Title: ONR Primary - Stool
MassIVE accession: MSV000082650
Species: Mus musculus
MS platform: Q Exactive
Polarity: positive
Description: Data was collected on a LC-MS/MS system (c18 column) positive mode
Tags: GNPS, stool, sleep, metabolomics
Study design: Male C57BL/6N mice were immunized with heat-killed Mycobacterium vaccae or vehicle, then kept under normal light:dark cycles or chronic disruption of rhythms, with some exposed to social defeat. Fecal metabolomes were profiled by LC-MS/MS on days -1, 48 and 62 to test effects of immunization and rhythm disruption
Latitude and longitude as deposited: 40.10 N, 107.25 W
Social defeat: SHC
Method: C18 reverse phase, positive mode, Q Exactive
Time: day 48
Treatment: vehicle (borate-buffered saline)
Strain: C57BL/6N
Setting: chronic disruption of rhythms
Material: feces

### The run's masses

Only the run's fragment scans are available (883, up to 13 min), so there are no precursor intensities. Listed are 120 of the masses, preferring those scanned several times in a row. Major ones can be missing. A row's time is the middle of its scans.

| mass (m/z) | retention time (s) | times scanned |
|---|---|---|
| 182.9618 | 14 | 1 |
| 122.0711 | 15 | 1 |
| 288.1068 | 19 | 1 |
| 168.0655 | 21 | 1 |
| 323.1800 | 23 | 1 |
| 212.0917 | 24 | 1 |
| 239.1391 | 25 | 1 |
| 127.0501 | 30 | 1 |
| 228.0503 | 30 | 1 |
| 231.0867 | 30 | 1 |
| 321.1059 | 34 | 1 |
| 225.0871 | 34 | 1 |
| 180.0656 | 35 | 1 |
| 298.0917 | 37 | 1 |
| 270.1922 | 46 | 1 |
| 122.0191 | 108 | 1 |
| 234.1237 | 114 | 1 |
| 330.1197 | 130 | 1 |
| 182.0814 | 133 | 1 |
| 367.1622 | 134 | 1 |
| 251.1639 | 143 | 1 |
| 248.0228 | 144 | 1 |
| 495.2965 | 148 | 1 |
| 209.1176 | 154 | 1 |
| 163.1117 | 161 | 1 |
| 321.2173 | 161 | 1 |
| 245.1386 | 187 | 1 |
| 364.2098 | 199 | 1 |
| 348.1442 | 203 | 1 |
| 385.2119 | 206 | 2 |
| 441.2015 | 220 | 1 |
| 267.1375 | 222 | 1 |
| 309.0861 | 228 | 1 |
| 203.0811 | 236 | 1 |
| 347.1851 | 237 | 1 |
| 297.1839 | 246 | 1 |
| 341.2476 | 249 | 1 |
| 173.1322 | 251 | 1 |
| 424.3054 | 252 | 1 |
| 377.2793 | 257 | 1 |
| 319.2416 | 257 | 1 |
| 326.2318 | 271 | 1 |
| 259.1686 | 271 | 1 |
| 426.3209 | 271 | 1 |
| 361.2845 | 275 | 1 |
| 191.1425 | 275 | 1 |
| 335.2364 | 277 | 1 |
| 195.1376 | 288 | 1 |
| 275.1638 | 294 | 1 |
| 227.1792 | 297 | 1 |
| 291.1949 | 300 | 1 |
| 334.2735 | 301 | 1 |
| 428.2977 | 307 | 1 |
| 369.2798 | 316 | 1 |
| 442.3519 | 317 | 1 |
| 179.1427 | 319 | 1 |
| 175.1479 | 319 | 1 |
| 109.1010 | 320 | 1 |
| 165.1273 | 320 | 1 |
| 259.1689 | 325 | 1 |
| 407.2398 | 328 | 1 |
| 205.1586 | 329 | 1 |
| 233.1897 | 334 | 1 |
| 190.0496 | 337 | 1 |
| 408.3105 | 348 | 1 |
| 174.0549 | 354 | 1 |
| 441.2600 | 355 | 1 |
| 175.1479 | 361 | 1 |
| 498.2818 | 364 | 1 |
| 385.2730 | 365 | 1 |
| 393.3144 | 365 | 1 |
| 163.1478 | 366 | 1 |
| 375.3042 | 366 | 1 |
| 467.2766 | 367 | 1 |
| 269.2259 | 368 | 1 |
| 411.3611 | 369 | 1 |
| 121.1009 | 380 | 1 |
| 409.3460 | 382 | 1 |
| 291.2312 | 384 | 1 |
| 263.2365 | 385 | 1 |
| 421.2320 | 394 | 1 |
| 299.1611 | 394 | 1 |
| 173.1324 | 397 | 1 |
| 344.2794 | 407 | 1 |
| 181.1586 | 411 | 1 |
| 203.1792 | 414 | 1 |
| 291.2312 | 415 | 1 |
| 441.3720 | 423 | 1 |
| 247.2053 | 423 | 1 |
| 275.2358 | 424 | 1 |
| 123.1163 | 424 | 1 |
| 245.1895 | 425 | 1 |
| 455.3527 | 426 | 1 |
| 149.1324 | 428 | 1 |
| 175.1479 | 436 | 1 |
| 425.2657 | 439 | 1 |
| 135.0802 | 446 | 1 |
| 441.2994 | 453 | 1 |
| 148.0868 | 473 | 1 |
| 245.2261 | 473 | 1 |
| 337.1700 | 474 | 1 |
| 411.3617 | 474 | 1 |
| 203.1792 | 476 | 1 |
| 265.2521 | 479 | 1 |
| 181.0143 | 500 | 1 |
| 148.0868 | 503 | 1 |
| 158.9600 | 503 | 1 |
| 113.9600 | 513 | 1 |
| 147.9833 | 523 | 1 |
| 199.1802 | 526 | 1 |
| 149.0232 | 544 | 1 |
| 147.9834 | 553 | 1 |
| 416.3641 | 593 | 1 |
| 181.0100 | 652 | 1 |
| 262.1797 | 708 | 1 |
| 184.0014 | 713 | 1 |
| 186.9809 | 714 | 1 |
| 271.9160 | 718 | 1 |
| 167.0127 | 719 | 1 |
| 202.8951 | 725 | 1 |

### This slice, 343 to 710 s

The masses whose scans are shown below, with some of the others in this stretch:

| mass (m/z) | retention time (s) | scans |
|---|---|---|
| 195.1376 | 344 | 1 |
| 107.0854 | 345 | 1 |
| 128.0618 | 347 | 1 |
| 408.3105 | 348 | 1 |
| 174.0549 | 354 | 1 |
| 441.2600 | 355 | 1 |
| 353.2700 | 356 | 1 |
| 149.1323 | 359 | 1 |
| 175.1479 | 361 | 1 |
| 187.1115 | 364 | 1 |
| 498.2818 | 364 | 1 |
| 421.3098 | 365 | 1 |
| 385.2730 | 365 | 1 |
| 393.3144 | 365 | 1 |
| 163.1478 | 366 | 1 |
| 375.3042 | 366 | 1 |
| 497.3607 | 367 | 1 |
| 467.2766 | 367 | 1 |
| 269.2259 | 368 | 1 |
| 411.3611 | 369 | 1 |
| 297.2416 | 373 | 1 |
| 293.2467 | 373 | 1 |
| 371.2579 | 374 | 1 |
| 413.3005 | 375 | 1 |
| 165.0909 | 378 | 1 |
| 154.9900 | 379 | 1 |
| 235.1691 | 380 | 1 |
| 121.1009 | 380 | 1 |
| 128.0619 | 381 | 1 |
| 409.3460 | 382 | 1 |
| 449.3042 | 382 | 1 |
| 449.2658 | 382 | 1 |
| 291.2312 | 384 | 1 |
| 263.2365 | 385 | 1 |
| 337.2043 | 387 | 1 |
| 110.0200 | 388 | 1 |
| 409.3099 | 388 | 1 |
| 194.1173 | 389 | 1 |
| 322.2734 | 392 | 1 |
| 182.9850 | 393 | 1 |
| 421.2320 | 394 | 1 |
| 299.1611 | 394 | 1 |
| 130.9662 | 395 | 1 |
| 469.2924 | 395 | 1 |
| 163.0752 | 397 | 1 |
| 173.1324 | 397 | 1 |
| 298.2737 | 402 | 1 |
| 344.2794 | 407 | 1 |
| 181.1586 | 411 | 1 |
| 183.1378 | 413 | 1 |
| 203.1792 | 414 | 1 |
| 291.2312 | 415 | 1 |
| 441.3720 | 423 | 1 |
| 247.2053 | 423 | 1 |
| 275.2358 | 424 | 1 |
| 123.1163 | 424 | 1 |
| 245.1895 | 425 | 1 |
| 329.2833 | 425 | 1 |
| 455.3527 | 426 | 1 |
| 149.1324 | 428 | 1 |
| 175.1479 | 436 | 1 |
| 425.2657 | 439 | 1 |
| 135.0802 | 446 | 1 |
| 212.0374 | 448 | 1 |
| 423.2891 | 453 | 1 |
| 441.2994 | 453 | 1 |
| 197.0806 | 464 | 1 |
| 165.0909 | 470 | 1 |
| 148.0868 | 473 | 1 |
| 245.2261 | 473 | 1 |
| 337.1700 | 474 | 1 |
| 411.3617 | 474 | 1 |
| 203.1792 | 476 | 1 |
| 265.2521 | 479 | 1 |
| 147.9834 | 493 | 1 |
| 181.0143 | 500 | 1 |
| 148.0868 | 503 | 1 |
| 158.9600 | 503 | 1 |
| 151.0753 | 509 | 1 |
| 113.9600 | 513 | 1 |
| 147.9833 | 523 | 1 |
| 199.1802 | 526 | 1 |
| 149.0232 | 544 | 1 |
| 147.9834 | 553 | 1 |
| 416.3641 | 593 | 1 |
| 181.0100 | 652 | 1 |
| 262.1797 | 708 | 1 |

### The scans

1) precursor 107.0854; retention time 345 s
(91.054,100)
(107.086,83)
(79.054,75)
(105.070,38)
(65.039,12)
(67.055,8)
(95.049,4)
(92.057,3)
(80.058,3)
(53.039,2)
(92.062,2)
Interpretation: Composition C8H11+; not identified further. Confidence 1.00.
Peak assignments: 107.086: C8H11+ (precursor) | 91.054: C7H7+ (loss of CH4) | 79.054: C6H7+ (loss of C2H4) | 67.055: C5H7+ (loss of C3H4) | 65.039: C5H5+ (loss of C3H6)

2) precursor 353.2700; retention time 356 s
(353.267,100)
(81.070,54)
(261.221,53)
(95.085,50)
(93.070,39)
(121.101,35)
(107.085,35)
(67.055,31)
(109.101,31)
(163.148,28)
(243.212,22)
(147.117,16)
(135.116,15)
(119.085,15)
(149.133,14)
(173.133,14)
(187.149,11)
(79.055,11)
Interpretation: Lipid MG 18:3 (C21H36O4, [M+H]+); chains and positions are not fixed. Confidence 0.92.
Peak assignments: 353.267: C21H37O4+ (precursor) | 261.221: C18H29O+ (loss of C3H8O3) | 187.149: C14H19+ | 173.133: C13H17+ | 163.148: C12H19+ | 149.133: C11H17+ | 147.117: C11H15+ | 135.116: C10H15+ | 121.101: C9H13+ | 119.085: C9H11+ | 109.101: C8H13+ | 107.085: C8H11+ | 95.085: C7H11+ | 93.070: C7H9+ | 81.070: C6H9+ | 79.055: C6H7+ | 67.055: C5H7+

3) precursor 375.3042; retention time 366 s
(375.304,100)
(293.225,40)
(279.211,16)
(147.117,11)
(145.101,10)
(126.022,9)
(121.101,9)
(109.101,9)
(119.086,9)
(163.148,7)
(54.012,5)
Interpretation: Composition C28H39+; not identified further. Confidence 0.96.
Peak assignments: 375.304: C28H39+ (precursor) | 293.225: C22H29+ (loss of C6H10) | 279.211: C21H27+ (loss of C7H12) | 163.148: C12H19+ | 147.117: C11H15+ | 145.101: C11H13+ | 121.101: C9H13+ | 119.086: C9H11+ | 109.101: C8H13+

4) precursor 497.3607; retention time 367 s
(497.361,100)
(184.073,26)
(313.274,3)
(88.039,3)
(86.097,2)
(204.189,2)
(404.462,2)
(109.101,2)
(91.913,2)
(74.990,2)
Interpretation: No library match. No formula scored well. By mass alone: 109.101 C8H13+, 88.039 C3H6NO2+, 86.097 C5H12N+.

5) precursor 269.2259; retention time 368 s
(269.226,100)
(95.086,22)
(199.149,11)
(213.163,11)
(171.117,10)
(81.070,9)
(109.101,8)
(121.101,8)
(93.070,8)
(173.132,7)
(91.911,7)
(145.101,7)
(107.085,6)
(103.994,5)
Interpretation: Composition C20H29+; not identified further. Confidence 0.99.
Peak assignments: 269.226: C20H29+ (precursor) | 213.163: C16H21+ (loss of C4H8) | 199.149: C15H19+ (loss of C5H10) | 173.132: C13H17+ (loss of C7H12) | 171.117: C13H15+ (loss of C7H14) | 145.101: C11H13+ | 121.101: C9H13+ | 109.101: C8H13+ | 107.085: C8H11+ | 95.086: C7H11+ | 93.070: C7H9+ | 81.070: C6H9+

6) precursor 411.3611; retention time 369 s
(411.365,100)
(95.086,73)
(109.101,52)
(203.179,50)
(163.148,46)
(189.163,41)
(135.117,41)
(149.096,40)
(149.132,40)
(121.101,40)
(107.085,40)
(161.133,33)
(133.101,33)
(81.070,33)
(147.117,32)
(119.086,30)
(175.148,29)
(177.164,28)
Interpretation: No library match. Ranked ion formulas (unconfirmed): C29H47O+ 0.89. Assuming C29H47O+: fragment formulas: 203.179 C15H23+, 189.163 C14H21+, 177.164 C13H21+, 175.148 C13H19+, 163.148 C12H19+, 161.133 C12H17+, 149.132 C11H17+, 149.096 C10H13O+, 147.117 C11H15+, 135.117 C10H15+, 133.101 C10H13+, 121.101 C9H13+, 119.086 C9H11+, 109.101 C8H13+, 107.085 C8H11+, 95.086 C7H11+, 81.070 C6H9+.

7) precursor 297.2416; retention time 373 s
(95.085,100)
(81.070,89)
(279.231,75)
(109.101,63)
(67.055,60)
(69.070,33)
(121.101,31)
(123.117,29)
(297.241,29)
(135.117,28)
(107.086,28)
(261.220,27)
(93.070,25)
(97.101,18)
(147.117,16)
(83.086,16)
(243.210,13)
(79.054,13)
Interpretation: A weak lead: FA 18:1;O2, C18H34O4, [M+H-H2O]+. Confidence 0.55.
Peak assignments: 297.241: C18H33O3+ (precursor) | 279.231: C18H31O2+ (loss of H2O) | 243.210: C18H27+ (loss of 3 H2O) | 147.117: C11H15+ | 135.117: C10H15+ | 123.117: C9H15+ | 121.101: C9H13+ | 109.101: C8H13+ | 107.086: C8H11+ | 97.101: C7H13+ | 95.085: C7H11+ | 93.070: C7H9+ | 83.086: C6H11+ | 81.070: C6H9+ | 79.054: C6H7+ | 69.070: C5H9+ | 67.055: C5H7+

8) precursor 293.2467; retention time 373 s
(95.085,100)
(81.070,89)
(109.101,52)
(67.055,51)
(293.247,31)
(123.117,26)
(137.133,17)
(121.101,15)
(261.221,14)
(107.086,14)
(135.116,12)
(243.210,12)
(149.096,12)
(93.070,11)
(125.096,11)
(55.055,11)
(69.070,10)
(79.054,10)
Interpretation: A weak lead: FA 18:3 methyl ester, C19H32O2, [M+H]+. Confidence 0.84.
Peak assignments: 293.247: C19H33O2+ (precursor) | 261.221: C18H29O+ (loss of CH4O) | 243.210: C18H27+ | 149.096: C10H13O+ | 137.133: C10H17+ | 135.116: C10H15+ | 125.096: C8H13O+ | 123.117: C9H15+ | 121.101: C9H13+ | 109.101: C8H13+ | 107.086: C8H11+ | 95.085: C7H11+ | 93.070: C7H9+ | 81.070: C6H9+ | 79.054: C6H7+ | 69.070: C5H9+ | 67.055: C5H7+ | 55.055: C4H7+

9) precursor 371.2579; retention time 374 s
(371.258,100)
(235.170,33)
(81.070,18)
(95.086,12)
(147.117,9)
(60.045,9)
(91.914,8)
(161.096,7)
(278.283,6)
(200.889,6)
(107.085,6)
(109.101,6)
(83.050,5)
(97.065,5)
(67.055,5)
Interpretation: Best ion formula, uncertain: C24H35O3+. Confidence 0.83.
Peak assignments: 371.258: C24H35O3+ (precursor) | 235.170: C15H23O2+ | 161.096: C11H13O+ | 147.117: C11H15+ | 109.101: C8H13+ | 107.085: C8H11+ | 97.065: C6H9O+ | 95.086: C7H11+ | 83.050: C5H7O+ | 81.070: C6H9+ | 67.055: C5H7+

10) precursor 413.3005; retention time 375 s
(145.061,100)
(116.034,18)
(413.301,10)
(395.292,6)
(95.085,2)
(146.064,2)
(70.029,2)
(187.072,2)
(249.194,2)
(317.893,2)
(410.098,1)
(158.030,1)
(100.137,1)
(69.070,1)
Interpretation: Likely formula C22H42N2O6 ([M+H-H2O]+, ion C22H41N2O5+). A better scan would help confirm this. Confidence 0.74.
Peak assignments: 413.301: C22H41N2O5+ (precursor) | 395.292: C22H39N2O4+ (loss of H2O) | 145.061: C5H9N2O3+ | 116.034: C4H6NO3+
Chance of each structure for C22H42N2O6 [M+H-H2O]+: 6% N-3-hydroxy-13-methyl-hexadecanoyl glycyl-serine, CC(C)CCCCCCCCCCCC(O)CC(=O)NCC(=O)NC(CO)C(=O)O | 4% CCCCCCCCCCCCCCC(O)CC(=O)NCC(=O)NC(CO)C(=O)O (in silico) | 90% something else

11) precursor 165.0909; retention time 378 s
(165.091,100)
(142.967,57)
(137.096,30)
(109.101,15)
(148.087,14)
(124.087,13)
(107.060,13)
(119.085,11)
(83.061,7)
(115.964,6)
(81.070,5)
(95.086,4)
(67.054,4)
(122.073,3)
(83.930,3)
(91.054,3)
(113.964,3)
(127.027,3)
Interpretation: Composition C10H13O2+; not identified further.

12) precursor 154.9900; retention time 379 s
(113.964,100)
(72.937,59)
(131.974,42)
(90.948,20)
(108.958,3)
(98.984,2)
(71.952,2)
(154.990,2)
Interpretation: Likely inorganic or metal-containing ion. Confidence 0.80.

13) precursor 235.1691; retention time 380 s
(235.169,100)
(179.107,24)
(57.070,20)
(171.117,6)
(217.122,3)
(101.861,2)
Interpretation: Likely formula C15H22O2 ([M+H]+, ion C15H23O2+). Confidence 0.89.
Peak assignments: 235.169: C15H23O2+ (precursor) | 179.107: C11H15O2+ (loss of C4H8) | 171.117: C13H15+ | 57.070: C4H9+
Chance of each structure for C15H22O2 [M+H]+: 32% 3,5-Ditert-butyl-4-hydroxybenzaldehyde, CC(C)(C)c1cc(C=O)cc(C(C)(C)C)c1O | 10% 3,5-Di-tert-butylsalicylaldehyde, CC(C)(C)c1cc(C=O)c(O)c(C(C)(C)C)c1 | 58% something else

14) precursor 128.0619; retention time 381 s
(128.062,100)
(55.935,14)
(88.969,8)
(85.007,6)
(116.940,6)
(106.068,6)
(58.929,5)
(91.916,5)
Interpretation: Likely inorganic or metal-containing ion. A better scan would help confirm this. Confidence 0.77.

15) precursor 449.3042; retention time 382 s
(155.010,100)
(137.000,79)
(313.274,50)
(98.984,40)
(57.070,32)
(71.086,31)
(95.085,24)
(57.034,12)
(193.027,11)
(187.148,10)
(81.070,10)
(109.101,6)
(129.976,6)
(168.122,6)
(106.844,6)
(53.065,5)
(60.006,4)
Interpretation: Composition C30H41O3+; not identified further. A better scan would help confirm this. Much of the strong signal is not assigned to this ion.

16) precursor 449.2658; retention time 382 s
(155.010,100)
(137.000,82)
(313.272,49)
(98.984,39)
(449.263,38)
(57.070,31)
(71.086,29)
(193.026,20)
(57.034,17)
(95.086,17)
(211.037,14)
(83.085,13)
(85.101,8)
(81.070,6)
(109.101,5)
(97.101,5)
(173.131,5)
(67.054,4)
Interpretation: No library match. Ranked ion formulas (unconfirmed): C22H42O7P+ 0.37. By mass alone: 109.101 C8H13+, 97.101 C7H13+, 95.086 C7H11+, 85.101 C6H13+, 83.085 C6H11+, 81.070 C6H9+, 71.086 C5H11+, 57.070 C4H9+, 57.034 C3H5O+.

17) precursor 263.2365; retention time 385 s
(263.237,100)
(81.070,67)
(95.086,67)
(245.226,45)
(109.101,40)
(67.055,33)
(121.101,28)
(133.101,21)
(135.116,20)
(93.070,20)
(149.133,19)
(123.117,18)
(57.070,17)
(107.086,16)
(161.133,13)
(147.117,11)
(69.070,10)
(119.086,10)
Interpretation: Composition C18H31O+; not identified further. Confidence 1.00.
Peak assignments: 263.237: C18H31O+ (precursor) | 245.226: C18H29+ (loss of H2O) | 161.133: C12H17+ | 149.133: C11H17+ | 147.117: C11H15+ | 135.116: C10H15+ | 133.101: C10H13+ | 123.117: C9H15+ | 121.101: C9H13+ | 119.086: C9H11+ | 109.101: C8H13+ | 107.086: C8H11+ | 95.086: C7H11+ | 93.070: C7H9+ | 81.070: C6H9+ | 69.070: C5H9+ | 67.055: C5H7+ | 57.070: C4H9+

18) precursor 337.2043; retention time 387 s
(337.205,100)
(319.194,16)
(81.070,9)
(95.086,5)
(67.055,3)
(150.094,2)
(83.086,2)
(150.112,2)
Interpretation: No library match. Ranked ion formulas (unconfirmed): C17H29N4OS+ 0.46. Losses from the precursor: H2O to 319.194. By mass alone: 95.086 C7H11+, 83.086 C6H11+, 81.070 C6H9+, 67.055 C5H7+.

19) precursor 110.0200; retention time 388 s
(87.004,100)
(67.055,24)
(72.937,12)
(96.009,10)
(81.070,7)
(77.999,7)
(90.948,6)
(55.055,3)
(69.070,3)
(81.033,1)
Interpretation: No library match. No formula scored well.

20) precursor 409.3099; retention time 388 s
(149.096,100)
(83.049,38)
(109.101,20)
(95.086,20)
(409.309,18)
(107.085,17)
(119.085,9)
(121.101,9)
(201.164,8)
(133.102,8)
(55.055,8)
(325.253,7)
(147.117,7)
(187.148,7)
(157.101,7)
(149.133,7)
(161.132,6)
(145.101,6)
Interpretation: Best ion formula, uncertain: C28H41O2+. Confidence 0.75.
Peak assignments: 409.309: C28H41O2+ (precursor) | 325.253: C23H33O+ (loss of C5H8O) | 201.164: C15H21+ | 187.148: C14H19+ | 161.132: C12H17+ | 157.101: C12H13+ | 149.133: C11H17+ | 149.096: C10H13O+ | 147.117: C11H15+ | 145.101: C11H13+ | 133.102: C10H13+ | 121.101: C9H13+ | 119.085: C9H11+ | 109.101: C8H13+ | 107.085: C8H11+ | 95.086: C7H11+ | 83.049: C5H7O+ | 55.055: C4H7+

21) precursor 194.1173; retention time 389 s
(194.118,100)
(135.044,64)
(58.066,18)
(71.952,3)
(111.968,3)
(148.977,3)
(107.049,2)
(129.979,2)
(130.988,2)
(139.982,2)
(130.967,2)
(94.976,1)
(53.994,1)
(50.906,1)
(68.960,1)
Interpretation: Composition C11H16NO2+; not identified further. A better scan would help confirm this. Confidence 0.97.
Peak assignments: 194.118: C11H16NO2+ (precursor) | 135.044: C8H7O2+ (loss of C3H9N) | 58.066: C3H8N+
Chance of each structure for C11H16NO2 [M]+: 47% (4-carboxyphenyl)methyl-trimethylazanium, C[N+](C)(C)Cc1ccc(C(=O)O)cc1 | 53% something else

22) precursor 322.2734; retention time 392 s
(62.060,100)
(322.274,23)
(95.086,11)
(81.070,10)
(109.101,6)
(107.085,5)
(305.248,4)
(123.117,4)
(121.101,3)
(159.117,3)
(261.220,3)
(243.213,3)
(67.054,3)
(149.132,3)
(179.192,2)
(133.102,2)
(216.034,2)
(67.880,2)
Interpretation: A weak lead: NAE 18:3, C20H35NO2, [M+H]+. Confidence 0.95.
Peak assignments: 322.274: C20H36NO2+ (precursor) | 305.248: C20H33O2+ (loss of NH3) | 109.101: C8H13+ | 107.085: C8H11+ | 95.086: C7H11+ | 81.070: C6H9+ | 62.060: C2H8NO+

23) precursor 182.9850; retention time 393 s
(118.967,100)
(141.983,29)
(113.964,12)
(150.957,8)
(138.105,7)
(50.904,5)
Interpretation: Likely inorganic or metal-containing ion. Confidence 0.80.

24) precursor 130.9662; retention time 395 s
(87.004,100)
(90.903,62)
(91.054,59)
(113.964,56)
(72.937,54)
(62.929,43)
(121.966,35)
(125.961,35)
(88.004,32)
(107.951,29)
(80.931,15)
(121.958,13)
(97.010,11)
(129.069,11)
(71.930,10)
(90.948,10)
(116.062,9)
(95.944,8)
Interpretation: Likely inorganic or metal-containing ion. Confidence 0.80.

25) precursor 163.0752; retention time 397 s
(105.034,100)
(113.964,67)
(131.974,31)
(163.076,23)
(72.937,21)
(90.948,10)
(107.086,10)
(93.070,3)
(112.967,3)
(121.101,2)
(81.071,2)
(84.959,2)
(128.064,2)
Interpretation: Composition C10H11O2+; not identified further. Much of the strong signal is not assigned to this ion.

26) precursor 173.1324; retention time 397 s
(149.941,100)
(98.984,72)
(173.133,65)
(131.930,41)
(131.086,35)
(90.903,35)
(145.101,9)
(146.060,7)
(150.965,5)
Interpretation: Composition C13H17+; not identified further. A better scan would help confirm this. Much of the strong signal is not assigned to this ion.

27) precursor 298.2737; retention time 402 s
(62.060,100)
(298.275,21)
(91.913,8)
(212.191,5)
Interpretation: Composition C18H36NO2+; not identified further. Confidence 0.99.
Peak assignments: 298.275: C18H36NO2+ (precursor) | 62.060: C2H8NO+

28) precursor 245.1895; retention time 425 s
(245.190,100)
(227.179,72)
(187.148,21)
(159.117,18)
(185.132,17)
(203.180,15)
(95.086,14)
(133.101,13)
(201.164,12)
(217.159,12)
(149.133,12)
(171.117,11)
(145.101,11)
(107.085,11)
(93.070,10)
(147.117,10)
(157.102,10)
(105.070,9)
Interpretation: Level 3: related to the [M+H-H2O]+ ion of Dehydroepiandrosterone, CC12CCC3C(CC=C4CC(O)CCC43C)C1CCC2=O, with -C2H2 (-26.0157 Da). Ion formula C17H25O+. Treat the relationship as a lead only.
Peak assignments: 245.190: C17H25O+ (precursor) | 227.179: C17H23+ (loss of H2O) | 203.180: C15H23+ (loss of C2H2O) | 201.164: C15H21+ (loss of C2H4O) | 187.148: C14H19+ (loss of C3H6O) | 185.132: C14H17+ (loss of C3H8O) | 171.117: C13H15+ (loss of C4H10O) | 159.117: C12H15+ (loss of C5H10O) | 157.102: C12H13+ (loss of C5H12O) | 149.133: C11H17+ (loss of C6H8O) | 147.117: C11H15+ (loss of C6H10O) | 145.101: C11H13+ | 133.101: C10H13+ | 107.085: C8H11+ | 105.070: C8H9+ | 95.086: C7H11+ | 93.070: C7H9+

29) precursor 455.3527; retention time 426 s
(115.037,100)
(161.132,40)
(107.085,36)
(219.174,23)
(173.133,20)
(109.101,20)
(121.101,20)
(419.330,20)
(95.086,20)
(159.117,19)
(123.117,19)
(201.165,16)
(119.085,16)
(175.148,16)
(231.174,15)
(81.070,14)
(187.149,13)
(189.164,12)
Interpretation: Composition C30H47O3+; not identified further. Confidence 0.93.
Peak assignments: 419.330: C30H43O+ (loss of 2 H2O) | 231.174: C16H23O+ | 219.174: C15H23O+ | 189.164: C14H21+ | 187.149: C14H19+ | 175.148: C13H19+ | 173.133: C13H17+ | 161.132: C12H17+ | 159.117: C12H15+ | 123.117: C9H15+ | 121.101: C9H13+ | 119.085: C9H11+ | 109.101: C8H13+ | 107.085: C8H11+ | 95.086: C7H11+ | 81.070: C6H9+

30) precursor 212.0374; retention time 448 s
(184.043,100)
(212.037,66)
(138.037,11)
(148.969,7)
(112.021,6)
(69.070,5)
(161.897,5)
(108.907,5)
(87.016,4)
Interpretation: Best ion formula, uncertain: C9H10NO3S+. Confidence 0.50.
Peak assignments: 212.037: C9H10NO3S+ (precursor) | 184.043: C8H10NO2S+ (loss of CO) | 138.037: C7H8NS+ (loss of C2H2O3) | 112.021: C5H6NS+
Chance of each structure for C9H9NO3S [M+H]+: 16% 4-methyl-2-(4-oxobut-1-enyl)-1,3-thiazole-5-carboxylic acid, Cc1nc(C=CCC=O)sc1C(=O)O | 4% CN1CCC(=O)c2c1sc(C=O)c2O | 80% something else

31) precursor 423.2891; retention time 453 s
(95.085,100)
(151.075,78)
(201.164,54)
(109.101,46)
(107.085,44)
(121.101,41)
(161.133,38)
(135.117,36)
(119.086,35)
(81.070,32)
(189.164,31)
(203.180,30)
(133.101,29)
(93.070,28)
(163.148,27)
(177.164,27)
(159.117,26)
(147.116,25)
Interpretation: Composition C28H39O3+; not identified further. Confidence 0.99.
Peak assignments: 203.180: C15H23+ | 201.164: C15H21+ | 189.164: C14H21+ | 177.164: C13H21+ | 163.148: C12H19+ | 161.133: C12H17+ | 159.117: C12H15+ | 151.075: C9H11O2+ | 147.116: C11H15+ | 135.117: C10H15+ | 133.101: C10H13+ | 121.101: C9H13+ | 119.086: C9H11+ | 109.101: C8H13+ | 107.085: C8H11+ | 95.085: C7H11+ | 93.070: C7H9+ | 81.070: C6H9+

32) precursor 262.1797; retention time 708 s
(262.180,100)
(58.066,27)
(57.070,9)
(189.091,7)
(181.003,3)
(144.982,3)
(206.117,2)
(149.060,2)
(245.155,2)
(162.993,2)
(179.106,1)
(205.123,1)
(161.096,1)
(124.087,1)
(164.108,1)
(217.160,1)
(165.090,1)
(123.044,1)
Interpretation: Composition C16H24NO2+; not identified further. Confidence 1.00.
Peak assignments: 262.180: C16H24NO2+ (precursor) | 245.155: C16H21O2+ (loss of NH3) | 206.117: C12H16NO2+ (loss of C4H8) | 205.123: C13H17O2+ (loss of C3H7N) | 189.091: C12H13O2+ (loss of C4H11N) | 179.106: C11H15O2+ (loss of C5H9N) | 161.096: C11H13O+ | 149.060: C9H9O2+ | 58.066: C3H8N+ | 57.070: C4H9+

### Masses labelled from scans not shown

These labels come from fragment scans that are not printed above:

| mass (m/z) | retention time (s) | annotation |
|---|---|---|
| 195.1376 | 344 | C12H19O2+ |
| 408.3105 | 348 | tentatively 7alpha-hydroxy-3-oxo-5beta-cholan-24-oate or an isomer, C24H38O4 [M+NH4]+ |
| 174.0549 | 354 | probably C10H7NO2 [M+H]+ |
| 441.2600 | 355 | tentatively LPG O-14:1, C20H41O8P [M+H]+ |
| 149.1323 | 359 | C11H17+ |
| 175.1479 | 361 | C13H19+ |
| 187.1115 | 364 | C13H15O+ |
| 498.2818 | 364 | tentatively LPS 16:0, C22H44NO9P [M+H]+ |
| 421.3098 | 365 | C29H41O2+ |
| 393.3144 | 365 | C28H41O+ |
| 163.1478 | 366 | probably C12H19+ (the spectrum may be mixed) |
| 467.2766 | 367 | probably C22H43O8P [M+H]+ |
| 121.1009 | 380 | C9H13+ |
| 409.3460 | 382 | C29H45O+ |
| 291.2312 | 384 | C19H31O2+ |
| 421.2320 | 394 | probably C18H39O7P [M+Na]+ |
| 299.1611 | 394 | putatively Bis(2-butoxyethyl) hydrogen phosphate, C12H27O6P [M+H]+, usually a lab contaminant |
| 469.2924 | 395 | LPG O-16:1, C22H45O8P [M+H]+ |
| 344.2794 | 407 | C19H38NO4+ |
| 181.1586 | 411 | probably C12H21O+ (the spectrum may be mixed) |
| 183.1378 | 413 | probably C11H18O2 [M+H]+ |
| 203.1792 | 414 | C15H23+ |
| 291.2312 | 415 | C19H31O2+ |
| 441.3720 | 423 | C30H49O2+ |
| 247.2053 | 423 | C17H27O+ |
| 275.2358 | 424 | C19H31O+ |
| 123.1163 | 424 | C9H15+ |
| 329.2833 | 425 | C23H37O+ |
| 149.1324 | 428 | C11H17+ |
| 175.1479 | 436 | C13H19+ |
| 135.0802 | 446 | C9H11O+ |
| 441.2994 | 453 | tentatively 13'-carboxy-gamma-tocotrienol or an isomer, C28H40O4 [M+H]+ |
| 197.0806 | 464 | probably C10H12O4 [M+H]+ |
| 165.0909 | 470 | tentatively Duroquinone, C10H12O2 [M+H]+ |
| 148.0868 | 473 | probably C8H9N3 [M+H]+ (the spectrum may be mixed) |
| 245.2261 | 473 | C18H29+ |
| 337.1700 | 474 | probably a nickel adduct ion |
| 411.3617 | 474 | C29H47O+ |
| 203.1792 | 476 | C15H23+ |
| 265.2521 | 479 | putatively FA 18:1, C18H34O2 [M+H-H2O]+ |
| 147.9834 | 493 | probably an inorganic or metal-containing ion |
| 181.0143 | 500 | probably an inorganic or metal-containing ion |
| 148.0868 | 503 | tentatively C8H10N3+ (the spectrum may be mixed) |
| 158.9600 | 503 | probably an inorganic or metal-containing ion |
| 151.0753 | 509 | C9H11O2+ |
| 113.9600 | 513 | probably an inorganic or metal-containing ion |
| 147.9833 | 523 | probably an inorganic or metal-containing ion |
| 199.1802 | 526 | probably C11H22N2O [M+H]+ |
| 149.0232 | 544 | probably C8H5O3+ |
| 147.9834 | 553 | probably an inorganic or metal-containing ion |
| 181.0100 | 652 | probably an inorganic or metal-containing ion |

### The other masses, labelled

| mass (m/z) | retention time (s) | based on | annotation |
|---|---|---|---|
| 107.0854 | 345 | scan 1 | C8H11+ |
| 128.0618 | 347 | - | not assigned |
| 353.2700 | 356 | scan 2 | MG 18:3, C21H36O4 [M+H]+ |
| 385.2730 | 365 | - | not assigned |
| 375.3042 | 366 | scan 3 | C28H39+ |
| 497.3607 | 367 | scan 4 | not assigned |
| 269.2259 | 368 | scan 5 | C20H29+ |
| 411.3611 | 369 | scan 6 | not assigned |
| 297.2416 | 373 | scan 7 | tentatively FA 18:1;O2, C18H34O4 [M+H-H2O]+ |
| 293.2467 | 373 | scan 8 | tentatively FA 18:3 methyl ester, C19H32O2 [M+H]+ |
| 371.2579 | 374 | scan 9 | tentatively C24H35O3+ |
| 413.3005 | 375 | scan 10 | probably C22H42N2O6 [M+H-H2O]+ |
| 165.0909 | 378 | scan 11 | probably C10H13O2+ |
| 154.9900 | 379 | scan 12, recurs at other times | probably an inorganic or metal-containing ion (perhaps background, or a peak's tail) |
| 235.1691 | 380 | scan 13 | probably C15H22O2 [M+H]+ |
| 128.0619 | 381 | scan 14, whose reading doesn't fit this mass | not assigned |
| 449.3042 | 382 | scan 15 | probably C30H41O3+ (the spectrum may be mixed) |
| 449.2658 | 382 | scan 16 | not assigned |
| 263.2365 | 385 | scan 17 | C18H31O+ |
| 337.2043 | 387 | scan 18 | not assigned |
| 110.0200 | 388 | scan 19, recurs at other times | not assigned (perhaps background, or a peak's tail) |
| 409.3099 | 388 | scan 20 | tentatively C28H41O2+ |
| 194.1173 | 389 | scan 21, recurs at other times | probably C11H16NO2+ (perhaps background, or a peak's tail) |
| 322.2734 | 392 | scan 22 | tentatively NAE 18:3, C20H35NO2 [M+H]+ |
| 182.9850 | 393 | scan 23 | probably an inorganic or metal-containing ion |
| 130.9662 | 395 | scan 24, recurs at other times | probably an inorganic or metal-containing ion (perhaps background, or a peak's tail) |
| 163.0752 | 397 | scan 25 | probably C10H11O2+ (the spectrum may be mixed) |
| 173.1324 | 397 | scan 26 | probably C13H17+ (the spectrum may be mixed) |
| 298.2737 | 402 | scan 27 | C18H36NO2+ |
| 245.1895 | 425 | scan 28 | C17H25O+ |
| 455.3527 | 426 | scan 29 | C30H47O3+ |
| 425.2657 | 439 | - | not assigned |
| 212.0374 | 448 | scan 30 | tentatively C9H10NO3S+ |
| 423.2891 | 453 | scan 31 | C28H39O3+ |
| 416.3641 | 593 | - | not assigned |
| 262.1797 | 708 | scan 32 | C16H24NO2+ |